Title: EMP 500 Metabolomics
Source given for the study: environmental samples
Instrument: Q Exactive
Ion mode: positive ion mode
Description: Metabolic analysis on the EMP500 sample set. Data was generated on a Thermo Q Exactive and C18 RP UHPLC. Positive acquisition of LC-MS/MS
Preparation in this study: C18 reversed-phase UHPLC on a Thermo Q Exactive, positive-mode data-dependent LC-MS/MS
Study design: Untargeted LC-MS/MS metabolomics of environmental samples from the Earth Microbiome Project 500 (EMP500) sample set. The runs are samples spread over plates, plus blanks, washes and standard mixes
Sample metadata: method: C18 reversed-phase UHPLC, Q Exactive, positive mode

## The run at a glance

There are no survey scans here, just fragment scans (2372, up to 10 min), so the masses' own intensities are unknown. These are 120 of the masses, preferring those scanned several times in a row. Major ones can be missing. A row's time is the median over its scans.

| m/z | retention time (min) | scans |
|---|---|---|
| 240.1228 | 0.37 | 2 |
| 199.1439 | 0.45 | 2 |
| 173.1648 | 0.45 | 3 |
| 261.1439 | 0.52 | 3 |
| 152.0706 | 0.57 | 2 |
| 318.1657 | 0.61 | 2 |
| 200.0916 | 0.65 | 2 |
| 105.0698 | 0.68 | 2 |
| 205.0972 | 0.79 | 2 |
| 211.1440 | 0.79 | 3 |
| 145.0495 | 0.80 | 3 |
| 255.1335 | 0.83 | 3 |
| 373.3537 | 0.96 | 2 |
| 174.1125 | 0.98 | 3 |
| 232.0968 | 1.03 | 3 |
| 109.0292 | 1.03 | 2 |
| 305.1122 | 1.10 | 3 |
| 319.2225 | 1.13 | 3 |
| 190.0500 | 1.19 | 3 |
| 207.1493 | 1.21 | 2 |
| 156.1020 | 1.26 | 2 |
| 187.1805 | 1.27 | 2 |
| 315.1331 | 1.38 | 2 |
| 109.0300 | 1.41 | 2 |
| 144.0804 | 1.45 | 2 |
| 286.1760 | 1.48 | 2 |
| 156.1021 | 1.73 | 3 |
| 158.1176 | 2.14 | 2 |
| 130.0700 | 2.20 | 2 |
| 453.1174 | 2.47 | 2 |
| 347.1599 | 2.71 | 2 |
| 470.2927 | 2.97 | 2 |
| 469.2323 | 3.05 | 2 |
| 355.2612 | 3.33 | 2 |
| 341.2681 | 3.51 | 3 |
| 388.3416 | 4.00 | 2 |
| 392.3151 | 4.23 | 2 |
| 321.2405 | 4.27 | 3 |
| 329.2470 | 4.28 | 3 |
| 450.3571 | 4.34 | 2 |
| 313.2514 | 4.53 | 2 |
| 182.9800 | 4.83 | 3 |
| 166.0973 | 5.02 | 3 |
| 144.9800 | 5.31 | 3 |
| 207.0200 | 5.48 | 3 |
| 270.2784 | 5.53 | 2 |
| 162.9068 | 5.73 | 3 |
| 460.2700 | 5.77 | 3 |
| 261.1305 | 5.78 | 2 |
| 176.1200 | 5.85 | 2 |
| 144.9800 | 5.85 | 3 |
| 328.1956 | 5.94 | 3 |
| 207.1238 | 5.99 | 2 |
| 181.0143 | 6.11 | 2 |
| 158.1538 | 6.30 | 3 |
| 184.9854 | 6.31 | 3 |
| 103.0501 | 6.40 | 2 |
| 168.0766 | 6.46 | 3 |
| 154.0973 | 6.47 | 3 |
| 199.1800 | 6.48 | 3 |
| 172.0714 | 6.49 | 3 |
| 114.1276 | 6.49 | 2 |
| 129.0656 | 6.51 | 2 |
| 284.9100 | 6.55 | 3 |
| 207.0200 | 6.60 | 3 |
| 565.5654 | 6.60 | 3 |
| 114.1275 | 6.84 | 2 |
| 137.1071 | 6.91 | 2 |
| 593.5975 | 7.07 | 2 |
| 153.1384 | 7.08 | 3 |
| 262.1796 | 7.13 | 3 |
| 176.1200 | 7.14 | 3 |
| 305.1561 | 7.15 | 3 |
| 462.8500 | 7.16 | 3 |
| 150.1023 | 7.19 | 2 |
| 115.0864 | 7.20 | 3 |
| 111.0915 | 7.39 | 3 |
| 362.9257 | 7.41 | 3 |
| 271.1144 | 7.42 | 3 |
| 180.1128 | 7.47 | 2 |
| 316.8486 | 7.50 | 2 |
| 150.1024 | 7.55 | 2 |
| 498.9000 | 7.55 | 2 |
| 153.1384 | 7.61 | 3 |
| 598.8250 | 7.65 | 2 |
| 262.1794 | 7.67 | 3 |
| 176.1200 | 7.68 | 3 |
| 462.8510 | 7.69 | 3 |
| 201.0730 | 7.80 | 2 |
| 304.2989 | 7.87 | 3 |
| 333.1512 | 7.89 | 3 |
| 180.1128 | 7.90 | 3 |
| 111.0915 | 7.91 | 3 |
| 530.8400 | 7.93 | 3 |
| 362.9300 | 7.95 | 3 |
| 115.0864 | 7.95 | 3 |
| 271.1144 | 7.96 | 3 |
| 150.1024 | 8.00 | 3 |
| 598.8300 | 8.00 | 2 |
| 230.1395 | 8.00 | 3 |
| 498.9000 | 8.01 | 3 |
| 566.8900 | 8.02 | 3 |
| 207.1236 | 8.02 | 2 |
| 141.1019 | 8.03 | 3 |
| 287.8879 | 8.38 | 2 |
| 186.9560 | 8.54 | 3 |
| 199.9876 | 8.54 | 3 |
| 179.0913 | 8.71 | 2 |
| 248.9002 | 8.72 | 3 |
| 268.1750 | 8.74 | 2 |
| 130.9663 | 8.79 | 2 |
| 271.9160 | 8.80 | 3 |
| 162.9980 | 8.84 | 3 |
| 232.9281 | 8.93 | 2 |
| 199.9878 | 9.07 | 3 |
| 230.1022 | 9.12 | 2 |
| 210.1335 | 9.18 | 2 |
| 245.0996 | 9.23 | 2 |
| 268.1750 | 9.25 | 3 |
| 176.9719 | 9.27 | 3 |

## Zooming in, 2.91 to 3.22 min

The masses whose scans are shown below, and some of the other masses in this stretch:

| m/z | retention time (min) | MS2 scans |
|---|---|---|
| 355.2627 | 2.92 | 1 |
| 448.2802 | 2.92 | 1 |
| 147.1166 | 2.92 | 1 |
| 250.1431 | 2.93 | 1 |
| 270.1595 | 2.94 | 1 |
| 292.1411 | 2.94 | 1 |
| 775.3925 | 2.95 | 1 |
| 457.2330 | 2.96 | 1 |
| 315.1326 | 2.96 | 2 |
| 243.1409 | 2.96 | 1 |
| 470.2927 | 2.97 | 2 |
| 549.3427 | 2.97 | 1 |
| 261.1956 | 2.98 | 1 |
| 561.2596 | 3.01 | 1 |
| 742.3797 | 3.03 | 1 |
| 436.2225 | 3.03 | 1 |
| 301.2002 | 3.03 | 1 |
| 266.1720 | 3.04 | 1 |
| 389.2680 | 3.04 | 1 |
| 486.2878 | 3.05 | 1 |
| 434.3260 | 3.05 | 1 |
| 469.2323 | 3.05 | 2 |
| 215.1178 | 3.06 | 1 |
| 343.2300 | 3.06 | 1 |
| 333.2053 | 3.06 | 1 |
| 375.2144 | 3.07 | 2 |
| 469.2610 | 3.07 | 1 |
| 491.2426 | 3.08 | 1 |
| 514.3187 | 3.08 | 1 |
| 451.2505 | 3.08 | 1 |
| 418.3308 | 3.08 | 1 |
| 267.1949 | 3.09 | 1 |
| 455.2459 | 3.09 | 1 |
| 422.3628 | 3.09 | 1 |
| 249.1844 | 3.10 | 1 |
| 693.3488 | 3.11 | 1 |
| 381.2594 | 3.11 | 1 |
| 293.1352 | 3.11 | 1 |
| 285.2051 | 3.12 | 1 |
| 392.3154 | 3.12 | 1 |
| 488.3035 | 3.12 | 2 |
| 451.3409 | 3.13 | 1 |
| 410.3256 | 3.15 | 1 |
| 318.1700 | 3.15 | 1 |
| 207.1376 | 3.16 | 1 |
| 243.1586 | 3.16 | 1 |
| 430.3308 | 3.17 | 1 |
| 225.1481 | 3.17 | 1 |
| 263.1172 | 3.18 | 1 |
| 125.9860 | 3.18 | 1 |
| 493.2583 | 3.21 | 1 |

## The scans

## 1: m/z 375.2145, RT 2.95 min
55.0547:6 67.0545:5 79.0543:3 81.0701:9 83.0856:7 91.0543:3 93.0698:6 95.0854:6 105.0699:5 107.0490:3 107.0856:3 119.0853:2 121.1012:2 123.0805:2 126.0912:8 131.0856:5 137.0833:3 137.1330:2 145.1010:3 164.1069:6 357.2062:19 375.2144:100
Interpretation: Fragments with one fitting formula: 145.1010 C11H13+, 137.1330 C10H17+, 131.0856 C10H11+, 121.1012 C9H13+, 119.0853 C9H11+, 107.0856 C8H11+, 105.0699 C8H9+, 95.0854 C7H11+, 93.0698 C7H9+, 91.0543 C7H7+, 83.0856 C6H11+, 81.0701 C6H9+, 79.0543 C6H7+, 67.0545 C5H7+, 55.0547 C4H7+. Formula candidates: C21H28N4NaO+ 0.09.

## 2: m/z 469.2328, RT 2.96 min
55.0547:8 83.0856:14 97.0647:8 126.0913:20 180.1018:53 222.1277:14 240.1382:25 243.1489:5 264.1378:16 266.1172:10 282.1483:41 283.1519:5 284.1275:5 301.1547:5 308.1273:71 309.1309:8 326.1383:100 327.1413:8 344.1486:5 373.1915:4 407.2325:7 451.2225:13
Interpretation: Tentative composition C26H33N2O6+. (p = 0.70).
Annotated peaks: 451.2225 = C26H31N2O5+ (loss of H2O) | 407.2325 = C25H31N2O3+ (loss of CH2O3) | 373.1915 = C24H25N2O2+ | 344.1486 = C19H22NO5+ (loss of C7H11NO) | 326.1383 = C19H20NO4+ (loss of C7H13NO2) | 308.1273 = C19H18NO3+ (loss of C7H15NO3) | 301.1547 = C17H21N2O3+ (loss of C9H12O3) | 284.1275 = C17H18NO3+ (loss of C9H15NO3) | 282.1483 = C18H20NO2+ (loss of C8H13NO4) | 266.1172 = C17H16NO2+ | 264.1378 = C18H18NO+ | 243.1489 = C15H19N2O+ | 240.1382 = C16H18NO+ | 222.1277 = C16H16N+ | 180.1018 = C10H14NO2+ | 126.0913 = C7H12NO+ | 97.0647 = C6H9O+ | 83.0856 = C6H11+ | 55.0547 = C4H7+

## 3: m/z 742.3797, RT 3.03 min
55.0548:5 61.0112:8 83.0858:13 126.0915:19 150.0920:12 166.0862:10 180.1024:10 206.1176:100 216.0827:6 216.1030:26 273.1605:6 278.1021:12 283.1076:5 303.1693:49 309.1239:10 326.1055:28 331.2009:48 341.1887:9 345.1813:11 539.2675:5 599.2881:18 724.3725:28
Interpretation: Likely formula C41H51N5O8 ([M+H]+, ion C41H52N5O8+). (p = 0.77).
Annotated peaks: 724.3725 = C41H50N5O7+ (loss of H2O) | 539.2675 = C32H35N4O4+ | 345.1813 = C19H25N2O4+ | 331.2009 = C19H27N2O3+ | 309.1239 = C18H17N2O3+ | 303.1693 = C17H23N2O3+ | 283.1076 = C16H15N2O3+ | 273.1605 = C16H21N2O2+ | 216.1030 = C13H14NO2+ | 216.0827 = C4H14N3O7+ | 206.1176 = C12H16NO2+ | 180.1024 = C10H14NO2+ | 166.0862 = C9H12NO2+ | 150.0920 = C9H12NO+ | 126.0915 = C7H12NO+ | 83.0858 = C6H11+ | 55.0548 = C4H7+

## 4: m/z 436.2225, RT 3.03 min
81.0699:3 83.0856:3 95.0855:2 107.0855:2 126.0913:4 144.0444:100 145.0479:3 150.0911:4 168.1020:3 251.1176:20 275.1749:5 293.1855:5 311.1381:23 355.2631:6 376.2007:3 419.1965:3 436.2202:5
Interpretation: Ion formula C25H30N3O4+; adduct and structure open. (p = 0.94).
Annotated peaks: 436.2202 = precursor | 311.1381 = C18H19N2O3+ (loss of C7H11NO) | 293.1855 = C16H25N2O3+ (loss of C9H5NO) | 275.1749 = C16H23N2O2+ (loss of C9H7NO2) | 251.1176 = C16H15N2O+ (loss of C9H15NO3) | 150.0911 = C9H12NO+ | 144.0444 = C9H6NO+

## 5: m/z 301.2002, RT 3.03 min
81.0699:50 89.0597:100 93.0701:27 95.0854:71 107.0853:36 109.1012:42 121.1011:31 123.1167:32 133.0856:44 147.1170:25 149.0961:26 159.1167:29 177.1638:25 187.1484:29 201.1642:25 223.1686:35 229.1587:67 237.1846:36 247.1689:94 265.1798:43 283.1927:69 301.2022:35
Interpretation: Likely formula C16H28O5 ([M+H]+, ion C16H29O5+). (p = 0.91).
Annotated peaks: 301.2022 = precursor | 265.1798 = C16H25O3+ (loss of 2 H2O) | 247.1689 = C16H23O2+ (loss of 3 H2O) | 237.1846 = C15H25O2+ (loss of CH2O2 + H2O) | 229.1587 = C16H21O+ | 223.1686 = C14H23O2+ (loss of C2H6O3) | 201.1642 = C15H21+ | 187.1484 = C14H19+ | 177.1638 = C13H21+ (loss of C3H8O5) | 159.1167 = C12H15+ | 149.0961 = C10H13O+ | 147.1170 = C11H15+ | 133.0856 = C6H13O3+ (loss of C10H16O2) | 123.1167 = C9H15+ (loss of C7H14O5) | 121.1011 = C9H13+ (loss of C7H16O5) | 109.1012 = C8H13+ (loss of C8H16O5) | 107.0853 = C8H11+ (loss of C8H18O5) | 95.0854 = C7H11+ | 93.0701 = C7H9+ | 89.0597 = C4H9O2+ | 81.0699 = C6H9+

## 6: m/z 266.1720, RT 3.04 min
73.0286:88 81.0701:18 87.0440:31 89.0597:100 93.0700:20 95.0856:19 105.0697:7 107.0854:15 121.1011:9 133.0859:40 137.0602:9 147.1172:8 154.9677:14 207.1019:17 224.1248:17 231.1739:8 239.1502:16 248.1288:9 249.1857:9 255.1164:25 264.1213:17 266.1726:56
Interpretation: Losses from the precursor: C3H6 to 224.1248. Fragments with one fitting formula: 95.0856 C7H11+, 89.0597 C4H9O2+, 87.0440 C4H7O2+, 81.0701 C6H9+, 73.0286 C3H5O2+. Possible markers: 89.0597 (polyethylene glycol unit).

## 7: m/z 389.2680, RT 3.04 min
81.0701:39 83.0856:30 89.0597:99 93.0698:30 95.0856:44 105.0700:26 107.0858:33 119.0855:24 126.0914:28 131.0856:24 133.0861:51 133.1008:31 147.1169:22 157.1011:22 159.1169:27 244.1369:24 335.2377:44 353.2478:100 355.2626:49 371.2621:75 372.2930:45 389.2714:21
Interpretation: Ion formula C24H37O4+; adduct and structure open. (p = 0.99).
Annotated peaks: 389.2714 = precursor | 353.2478 = C24H33O2+ (loss of 2 H2O) | 335.2377 = C24H31O+ (loss of 3 H2O) | 159.1169 = C12H15+ | 157.1011 = C12H13+ | 147.1169 = C11H15+ | 133.1008 = C10H13+ | 131.0856 = C10H11+ | 119.0855 = C9H11+ | 107.0858 = C8H11+ | 105.0700 = C8H9+ | 95.0856 = C7H11+ | 93.0698 = C7H9+ | 83.0856 = C6H11+ | 81.0701 = C6H9+

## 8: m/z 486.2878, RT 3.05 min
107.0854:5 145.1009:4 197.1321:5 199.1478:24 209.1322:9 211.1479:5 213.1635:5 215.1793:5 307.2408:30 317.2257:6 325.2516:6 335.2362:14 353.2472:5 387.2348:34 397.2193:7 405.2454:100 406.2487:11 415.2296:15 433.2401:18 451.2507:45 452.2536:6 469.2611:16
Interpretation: Likely formula C25H40O6S ([M+NH4]+, ion C25H44NO6S+). (p = 0.96). Likely class: Steroids and steroid derivatives.
Annotated peaks: 469.2611 = C25H41O6S+ (loss of NH3) | 451.2507 = C25H39O5S+ (loss of H2O + NH3) | 433.2401 = C25H37O4S+ (loss of 2 H2O + NH3) | 415.2296 = C25H35O3S+ | 405.2454 = C24H37O3S+ | 397.2193 = C25H33O2S+ | 387.2348 = C24H35O2S+ | 353.2472 = C24H33O2+ | 335.2362 = C24H31O+ | 325.2516 = C23H33O+ | 317.2257 = C24H29+ | 307.2408 = C23H31+ | 215.1793 = C16H23+ | 213.1635 = C16H21+ | 211.1479 = C16H19+ | 209.1322 = C16H17+ | 199.1478 = C15H19+ | 197.1321 = C15H17+ | 145.1009 = C11H13+ | 107.0854 = C8H11+

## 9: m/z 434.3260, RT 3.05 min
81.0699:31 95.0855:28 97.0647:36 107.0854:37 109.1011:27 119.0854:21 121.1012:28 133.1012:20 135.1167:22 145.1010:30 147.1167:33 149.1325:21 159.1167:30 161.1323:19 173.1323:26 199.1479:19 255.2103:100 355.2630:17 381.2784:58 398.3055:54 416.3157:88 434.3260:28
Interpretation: Ion formula C26H44NO4+; adduct and structure open. (p = 0.99). Likely class: Steroids and steroid derivatives.
Annotated peaks: 434.3260 = precursor | 416.3157 = C26H42NO3+ (loss of H2O) | 398.3055 = C26H40NO2+ (loss of 2 H2O) | 381.2784 = C26H37O2+ (loss of 2 H2O + NH3) | 355.2630 = C24H35O2+ | 255.2103 = C19H27+ (loss of C7H17NO4) | 199.1479 = C15H19+ | 173.1323 = C13H17+ | 161.1323 = C12H17+ | 159.1167 = C12H15+ | 149.1325 = C11H17+ | 147.1167 = C11H15+ | 145.1010 = C11H13+ | 135.1167 = C10H15+ | 133.1012 = C10H13+ | 121.1012 = C9H13+ | 119.0854 = C9H11+ | 109.1011 = C8H13+ | 107.0854 = C8H11+ | 97.0647 = C6H9O+ | 95.0855 = C7H11+ | 81.0699 = C6H9+

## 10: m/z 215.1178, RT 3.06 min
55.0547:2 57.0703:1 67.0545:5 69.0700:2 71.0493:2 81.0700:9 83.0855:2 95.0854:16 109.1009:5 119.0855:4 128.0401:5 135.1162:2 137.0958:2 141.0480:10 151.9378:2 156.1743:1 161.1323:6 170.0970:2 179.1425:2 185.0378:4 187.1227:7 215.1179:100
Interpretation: Tentative composition C13H15N2O+. (p = 0.73).
Annotated peaks: 215.1179 = precursor | 187.1227 = C12H15N2+ (loss of CO) | 170.0970 = C12H12N+ (loss of CH3NO) | 137.0958 = C9H13O+ (loss of C4H2N2) | 119.0855 = C9H11+ (loss of C4H4N2O) | 95.0854 = C7H11+ (loss of C6H4N2O) | 83.0855 = C6H11+ (loss of C7H4N2O) | 81.0700 = C6H9+ (loss of C7H6N2O) | 71.0493 = C4H7O+ (loss of C9H8N2) | 69.0700 = C5H9+ (loss of C8H6N2O) | 67.0545 = C5H7+ (loss of C8H8N2O) | 57.0703 = C4H9+ (loss of C9H6N2O) | 55.0547 = C4H7+ (loss of C9H8N2O)

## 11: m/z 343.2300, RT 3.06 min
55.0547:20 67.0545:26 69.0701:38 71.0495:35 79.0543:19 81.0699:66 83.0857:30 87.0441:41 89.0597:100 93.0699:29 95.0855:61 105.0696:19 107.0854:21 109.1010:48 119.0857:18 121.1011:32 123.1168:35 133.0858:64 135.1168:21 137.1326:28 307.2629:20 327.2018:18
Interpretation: Fragments with one fitting formula: 137.1326 C10H17+, 135.1168 C10H15+, 123.1168 C9H15+, 121.1011 C9H13+, 119.0857 C9H11+, 109.1010 C8H13+, 107.0854 C8H11+, 105.0696 C8H9+, 95.0855 C7H11+, 93.0699 C7H9+, 89.0597 C4H9O2+, 87.0441 C4H7O2+, 83.0857 C6H11+, 81.0699 C6H9+, 79.0543 C6H7+, 71.0495 C4H7O+, 69.0701 C5H9+, 67.0545 C5H7+, 55.0547 C4H7+. Possible markers: 89.0597 (polyethylene glycol unit).

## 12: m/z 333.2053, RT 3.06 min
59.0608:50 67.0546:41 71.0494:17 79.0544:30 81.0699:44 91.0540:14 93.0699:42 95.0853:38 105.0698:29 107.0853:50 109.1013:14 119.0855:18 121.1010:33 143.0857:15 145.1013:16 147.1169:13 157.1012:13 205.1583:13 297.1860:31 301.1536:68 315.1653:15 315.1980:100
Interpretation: Ion formula C20H29O4+; adduct and structure open. (p = 0.96).
Annotated peaks: 297.1860 = C20H25O2+ (loss of 2 H2O) | 205.1583 = C14H21O+ (loss of C6H8O3) | 157.1012 = C12H13+ (loss of C8H16O4) | 147.1169 = C11H15+ (loss of C9H14O4) | 145.1013 = C11H13+ (loss of C9H16O4) | 143.0857 = C11H11+ (loss of C9H18O4) | 121.1010 = C9H13+ | 119.0855 = C9H11+ | 109.1013 = C8H13+ | 107.0853 = C8H11+ | 105.0698 = C8H9+ | 95.0853 = C7H11+ | 93.0699 = C7H9+ | 91.0540 = C7H7+ | 81.0699 = C6H9+ | 79.0544 = C6H7+ | 71.0494 = C4H7O+ | 67.0546 = C5H7+

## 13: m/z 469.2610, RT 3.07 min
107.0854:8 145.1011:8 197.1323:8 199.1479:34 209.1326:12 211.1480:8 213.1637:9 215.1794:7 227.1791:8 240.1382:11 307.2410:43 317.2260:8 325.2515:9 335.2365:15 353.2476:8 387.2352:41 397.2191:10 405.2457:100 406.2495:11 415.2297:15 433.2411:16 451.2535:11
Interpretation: Appears at about the same time as scan 8, and together they fit one molecule, C25H40O6S, as [M+NH4]+ there and [M+H]+ here. That would make the ion C25H41O6S+.
Annotated peaks: 451.2535 = C25H39O5S+ (loss of H2O) | 433.2411 = C25H37O4S+ (loss of 2 H2O) | 415.2297 = C25H35O3S+ (loss of 3 H2O) | 405.2457 = C24H37O3S+ (loss of CH2O2 + H2O) | 397.2191 = C25H33O2S+ | 387.2352 = C24H35O2S+ | 353.2476 = C24H33O2+ | 335.2365 = C24H31O+ | 325.2515 = C23H33O+ | 317.2260 = C24H29+ | 307.2410 = C23H31+ | 227.1791 = C17H23+ | 215.1794 = C16H23+ | 213.1637 = C16H21+ | 211.1480 = C16H19+ | 209.1326 = C16H17+ | 199.1479 = C15H19+ | 197.1323 = C15H17+ | 145.1011 = C11H13+ | 107.0854 = C8H11+

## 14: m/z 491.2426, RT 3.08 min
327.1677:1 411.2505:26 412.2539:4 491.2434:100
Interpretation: Appears at about the same time as scan 8, and together they fit one molecule, C25H40O6S, as [M+NH4]+ there and [M+Na]+ here. That would make the ion C25H40NaO6S+.
Annotated peaks: 491.2434 = precursor | 411.2505 = C24H36NaO4+ (loss of CH4O2S)

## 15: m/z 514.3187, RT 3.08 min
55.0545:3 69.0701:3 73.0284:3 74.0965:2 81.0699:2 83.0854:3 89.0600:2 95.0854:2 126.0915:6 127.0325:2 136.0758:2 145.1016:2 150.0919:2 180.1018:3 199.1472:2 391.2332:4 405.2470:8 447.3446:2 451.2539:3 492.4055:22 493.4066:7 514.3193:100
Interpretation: Fragments with one fitting formula: 150.0919 C9H12NO+, 145.1016 C11H13+, 126.0915 C7H12NO+, 95.0854 C7H11+, 89.0600 C4H9O2+, 83.0854 C6H11+, 81.0699 C6H9+, 74.0965 C4H12N+, 73.0284 C3H5O2+, 69.0701 C5H9+, 55.0545 C4H7+.

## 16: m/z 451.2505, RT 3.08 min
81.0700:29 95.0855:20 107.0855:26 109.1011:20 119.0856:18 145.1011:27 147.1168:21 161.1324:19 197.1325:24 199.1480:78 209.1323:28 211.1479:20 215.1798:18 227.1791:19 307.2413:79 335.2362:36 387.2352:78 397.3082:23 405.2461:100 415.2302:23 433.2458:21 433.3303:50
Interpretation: Elutes with scan 8, and the two masses fit one molecule, C25H40O6S, as [M+NH4]+ there and [M+H-H2O]+ here. Without that clue: Losses from the precursor: 2 H2O to 415.2302, CH2O2 to 405.2461, CH2O2 + H2O to 387.2352. Formula candidates: C25H39O5S+ 0.52. If right, neutral C25H38O5S, [M+H]+. Under C25H39O5S+: fragment formulas: 415.2302 C25H35O3S+, 405.2461 C24H37O3S+, 387.2352 C24H35O2S+, 335.2362 C24H31O+, 307.2413 C23H31+, 227.1791 C17H23+, 215.1798 C16H23+, 211.1479 C16H19+, 209.1323 C16H17+, 199.1480 C15H19+, 197.1325 C15H17+, 161.1324 C12H17+, 147.1168 C11H15+, 145.1011 C11H13+, 119.0856 C9H11+, 109.1011 C8H13+, 107.0855 C8H11+, 95.0855 C7H11+, 81.0700 C6H9+.

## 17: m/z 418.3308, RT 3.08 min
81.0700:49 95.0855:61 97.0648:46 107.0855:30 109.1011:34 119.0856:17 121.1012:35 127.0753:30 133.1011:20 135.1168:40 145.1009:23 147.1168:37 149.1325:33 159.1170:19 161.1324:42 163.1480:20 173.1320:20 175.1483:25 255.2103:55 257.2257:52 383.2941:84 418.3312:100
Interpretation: Ion formula C26H44NO3+; adduct and structure open. (p = 1.00). Likely class: Steroids and steroid derivatives.
Annotated peaks: 418.3312 = precursor | 383.2941 = C26H39O2+ (loss of H2O + NH3) | 257.2257 = C19H29+ (loss of C7H15NO3) | 255.2103 = C19H27+ (loss of C7H17NO3) | 175.1483 = C13H19+ | 173.1320 = C13H17+ | 163.1480 = C12H19+ | 161.1324 = C12H17+ | 159.1170 = C12H15+ | 149.1325 = C11H17+ | 147.1168 = C11H15+ | 145.1009 = C11H13+ | 135.1168 = C10H15+ | 133.1011 = C10H13+ | 127.0753 = C7H11O2+ | 121.1012 = C9H13+ | 119.0856 = C9H11+ | 109.1011 = C8H13+ | 107.0855 = C8H11+ | 97.0648 = C6H9O+ | 95.0855 = C7H11+ | 81.0700 = C6H9+

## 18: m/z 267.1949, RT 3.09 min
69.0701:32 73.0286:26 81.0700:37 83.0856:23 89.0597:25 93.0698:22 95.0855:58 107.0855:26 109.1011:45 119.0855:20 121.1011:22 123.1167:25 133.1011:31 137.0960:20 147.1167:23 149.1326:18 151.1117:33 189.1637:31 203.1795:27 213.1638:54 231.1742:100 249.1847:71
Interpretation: Likely formula C16H26O3 ([M+H]+, ion C16H27O3+). (p = 0.90).
Annotated peaks: 249.1847 = C16H25O2+ (loss of H2O) | 231.1742 = C16H23O+ (loss of 2 H2O) | 213.1638 = C16H21+ (loss of 3 H2O) | 203.1795 = C15H23+ (loss of CH2O2 + H2O) | 189.1637 = C14H21+ (loss of C2H6O3) | 151.1117 = C10H15O+ (loss of C6H12O2) | 149.1326 = C11H17+ (loss of C5H10O3) | 147.1167 = C11H15+ (loss of C5H12O3) | 137.0960 = C9H13O+ (loss of C7H14O2) | 133.1011 = C10H13+ (loss of C6H14O3) | 123.1167 = C9H15+ (loss of C7H12O3) | 121.1011 = C9H13+ (loss of C7H14O3) | 119.0855 = C9H11+ (loss of C7H16O3) | 109.1011 = C8H13+ (loss of C8H14O3) | 107.0855 = C8H11+ (loss of C8H16O3) | 95.0855 = C7H11+ (loss of C9H16O3) | 93.0698 = C7H9+ (loss of C9H18O3) | 83.0856 = C6H11+ (loss of C10H16O3) | 81.0700 = C6H9+ (loss of C10H18O3) | 73.0286 = C3H5O2+ (loss of C13H22O) | 69.0701 = C5H9+ (loss of C11H18O3)

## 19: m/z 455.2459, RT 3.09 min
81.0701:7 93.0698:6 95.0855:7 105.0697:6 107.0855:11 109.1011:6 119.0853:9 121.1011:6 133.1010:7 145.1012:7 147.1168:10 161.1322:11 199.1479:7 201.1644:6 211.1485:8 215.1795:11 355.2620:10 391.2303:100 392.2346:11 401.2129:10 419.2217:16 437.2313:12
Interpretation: Level 4: C24H39O6S+.
Annotated peaks: 401.2129 = C24H33O3S+ (loss of 3 H2O) | 391.2303 = C23H35O3S+ (loss of CH2O2 + H2O) | 355.2620 = C24H35O2+ | 215.1795 = C16H23+ | 211.1485 = C16H19+ | 201.1644 = C15H21+ | 199.1479 = C15H19+ | 161.1322 = C12H17+ | 147.1168 = C11H15+ | 145.1012 = C11H13+ | 133.1010 = C10H13+ | 121.1011 = C9H13+ | 119.0853 = C9H11+ | 109.1011 = C8H13+ | 107.0855 = C8H11+ | 105.0697 = C8H9+ | 95.0855 = C7H11+ | 93.0698 = C7H9+ | 81.0701 = C6H9+

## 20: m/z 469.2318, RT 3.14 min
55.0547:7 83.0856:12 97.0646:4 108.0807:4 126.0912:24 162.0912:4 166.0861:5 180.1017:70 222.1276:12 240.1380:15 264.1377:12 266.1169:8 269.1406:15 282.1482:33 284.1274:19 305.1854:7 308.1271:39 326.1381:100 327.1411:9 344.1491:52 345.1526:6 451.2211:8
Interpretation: Tentative composition C26H33N2O6+. (p = 0.70).
Annotated peaks: 451.2211 = C26H31N2O5+ (loss of H2O) | 344.1491 = C19H22NO5+ (loss of C7H11NO) | 326.1381 = C19H20NO4+ (loss of C7H13NO2) | 308.1271 = C19H18NO3+ (loss of C7H15NO3) | 305.1854 = C17H25N2O3+ (loss of C9H8O3) | 284.1274 = C17H18NO3+ (loss of C9H15NO3) | 282.1482 = C18H20NO2+ (loss of C8H13NO4) | 269.1406 = C17H19NO2+• | 266.1169 = C17H16NO2+ | 264.1377 = C18H18NO+ | 240.1380 = C16H18NO+ | 222.1276 = C16H16N+ | 180.1017 = C10H14NO2+ | 166.0861 = C9H12NO2+ | 162.0912 = C10H12NO+ | 126.0912 = C7H12NO+ | 108.0807 = C7H10N+ | 83.0856 = C6H11+ | 55.0547 = C4H7+

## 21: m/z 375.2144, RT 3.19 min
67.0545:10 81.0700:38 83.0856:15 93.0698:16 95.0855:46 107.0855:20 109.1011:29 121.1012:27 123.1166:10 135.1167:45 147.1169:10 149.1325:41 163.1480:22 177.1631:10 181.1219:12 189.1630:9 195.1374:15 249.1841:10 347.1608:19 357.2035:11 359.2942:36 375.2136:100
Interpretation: Likely formula C20H32O5 ([M+Na]+, ion C20H32NaO5+). A better scan would help confirm this. (p = 0.75).
Annotated peaks: 375.2136 = precursor | 357.2035 = C20H30NaO4+ (loss of H2O) | 249.1841 = C16H25O2+ (loss of C4H7NaO3) | 195.1374 = C12H19O2+ (loss of C8H13NaO3) | 189.1630 = C14H21+ (loss of C6H11NaO5) | 181.1219 = C11H17O2+ (loss of C9H15NaO3) | 177.1631 = C13H21+ (loss of C7H11NaO5) | 163.1480 = C12H19+ | 149.1325 = C11H17+ | 147.1169 = C11H15+ | 135.1167 = C10H15+ | 123.1166 = C9H15+ | 121.1012 = C9H13+ | 109.1011 = C8H13+ | 107.0855 = C8H11+ | 95.0855 = C7H11+ | 93.0698 = C7H9+ | 83.0856 = C6H11+ | 81.0700 = C6H9+ | 67.0545 = C5H7+

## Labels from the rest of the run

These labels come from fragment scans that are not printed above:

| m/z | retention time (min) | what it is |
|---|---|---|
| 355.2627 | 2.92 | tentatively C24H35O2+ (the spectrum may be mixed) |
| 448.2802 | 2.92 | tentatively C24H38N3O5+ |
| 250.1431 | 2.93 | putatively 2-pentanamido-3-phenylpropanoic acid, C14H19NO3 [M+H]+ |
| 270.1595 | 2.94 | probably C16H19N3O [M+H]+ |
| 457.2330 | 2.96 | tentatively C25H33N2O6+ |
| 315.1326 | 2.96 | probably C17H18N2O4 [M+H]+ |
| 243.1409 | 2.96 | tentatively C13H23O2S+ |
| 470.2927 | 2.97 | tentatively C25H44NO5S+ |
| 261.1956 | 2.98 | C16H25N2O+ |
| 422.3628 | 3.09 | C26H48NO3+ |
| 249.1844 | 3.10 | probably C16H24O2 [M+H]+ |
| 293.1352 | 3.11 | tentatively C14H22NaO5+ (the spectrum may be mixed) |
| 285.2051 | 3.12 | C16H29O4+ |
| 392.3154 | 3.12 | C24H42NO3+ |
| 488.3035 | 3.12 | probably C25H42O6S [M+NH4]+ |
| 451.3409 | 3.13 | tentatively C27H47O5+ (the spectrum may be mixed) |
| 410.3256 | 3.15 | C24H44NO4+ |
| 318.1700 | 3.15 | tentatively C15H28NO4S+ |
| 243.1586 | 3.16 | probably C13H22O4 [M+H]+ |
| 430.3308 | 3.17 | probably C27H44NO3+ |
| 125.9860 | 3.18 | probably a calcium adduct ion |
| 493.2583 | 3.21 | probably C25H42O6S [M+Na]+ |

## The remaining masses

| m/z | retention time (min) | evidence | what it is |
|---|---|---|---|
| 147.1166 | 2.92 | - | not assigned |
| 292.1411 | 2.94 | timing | probably [M+Na]+ of the molecule that gives 270.1595 (C16H19N3O) |
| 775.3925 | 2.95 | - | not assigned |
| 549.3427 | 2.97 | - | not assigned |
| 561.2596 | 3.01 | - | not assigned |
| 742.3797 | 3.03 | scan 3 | probably C41H51N5O8 [M+H]+ |
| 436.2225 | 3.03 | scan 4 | C25H30N3O4+ |
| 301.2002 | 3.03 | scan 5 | probably C16H28O5 [M+H]+ |
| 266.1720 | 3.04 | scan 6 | not assigned |
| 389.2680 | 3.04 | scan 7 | C24H37O4+ |
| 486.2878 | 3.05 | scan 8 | probably C25H40O6S [M+NH4]+ |
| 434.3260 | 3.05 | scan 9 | C26H44NO4+ |
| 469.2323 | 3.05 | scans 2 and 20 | tentatively C26H33N2O6+ |
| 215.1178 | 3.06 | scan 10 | tentatively C13H15N2O+ |
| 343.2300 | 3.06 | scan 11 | not assigned |
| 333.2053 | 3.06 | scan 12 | C20H29O4+ |
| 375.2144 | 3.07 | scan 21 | probably C20H32O5 [M+Na]+ |
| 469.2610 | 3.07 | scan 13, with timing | probably [M+H]+ of the molecule that gives 486.2878 (C25H40O6S) |
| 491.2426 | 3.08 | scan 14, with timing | probably [M+Na]+ of the molecule that gives 486.2878 (C25H40O6S) |
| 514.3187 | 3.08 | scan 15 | not assigned |
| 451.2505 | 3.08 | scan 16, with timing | probably [M+H-H2O]+ of the molecule that gives 486.2878 (C25H40O6S) |
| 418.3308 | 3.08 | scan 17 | C26H44NO3+ |
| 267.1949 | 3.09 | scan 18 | probably C16H26O3 [M+H]+ |
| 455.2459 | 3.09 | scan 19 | C24H39O6S+ |
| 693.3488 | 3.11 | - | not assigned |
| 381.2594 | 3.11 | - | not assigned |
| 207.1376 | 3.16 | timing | probably [M+H-2H2O]+ of the molecule that gives 243.1586 (C13H22O4) |
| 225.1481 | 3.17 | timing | probably [M+H-H2O]+ of the molecule that gives 243.1586 (C13H22O4) |
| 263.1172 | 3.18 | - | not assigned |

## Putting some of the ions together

- At 2.94 min, 2 masses probably come from one molecule, C16H19N3O: 270.1595 [M+H]+ and 292.1411 [M+Na]+.
- At 3.05 min, 4 masses probably come from one molecule, C25H40O6S: 486.2878 [M+NH4]+, 469.2610 [M+H]+, 491.2426 [M+Na]+ and 451.2505 [M+H-H2O]+.
- At 3.16 min, 3 masses probably come from one molecule, C13H22O4: 243.1586 [M+H]+, 225.1481 [M+H-H2O]+ and 207.1376 [M+H-2H2O]+.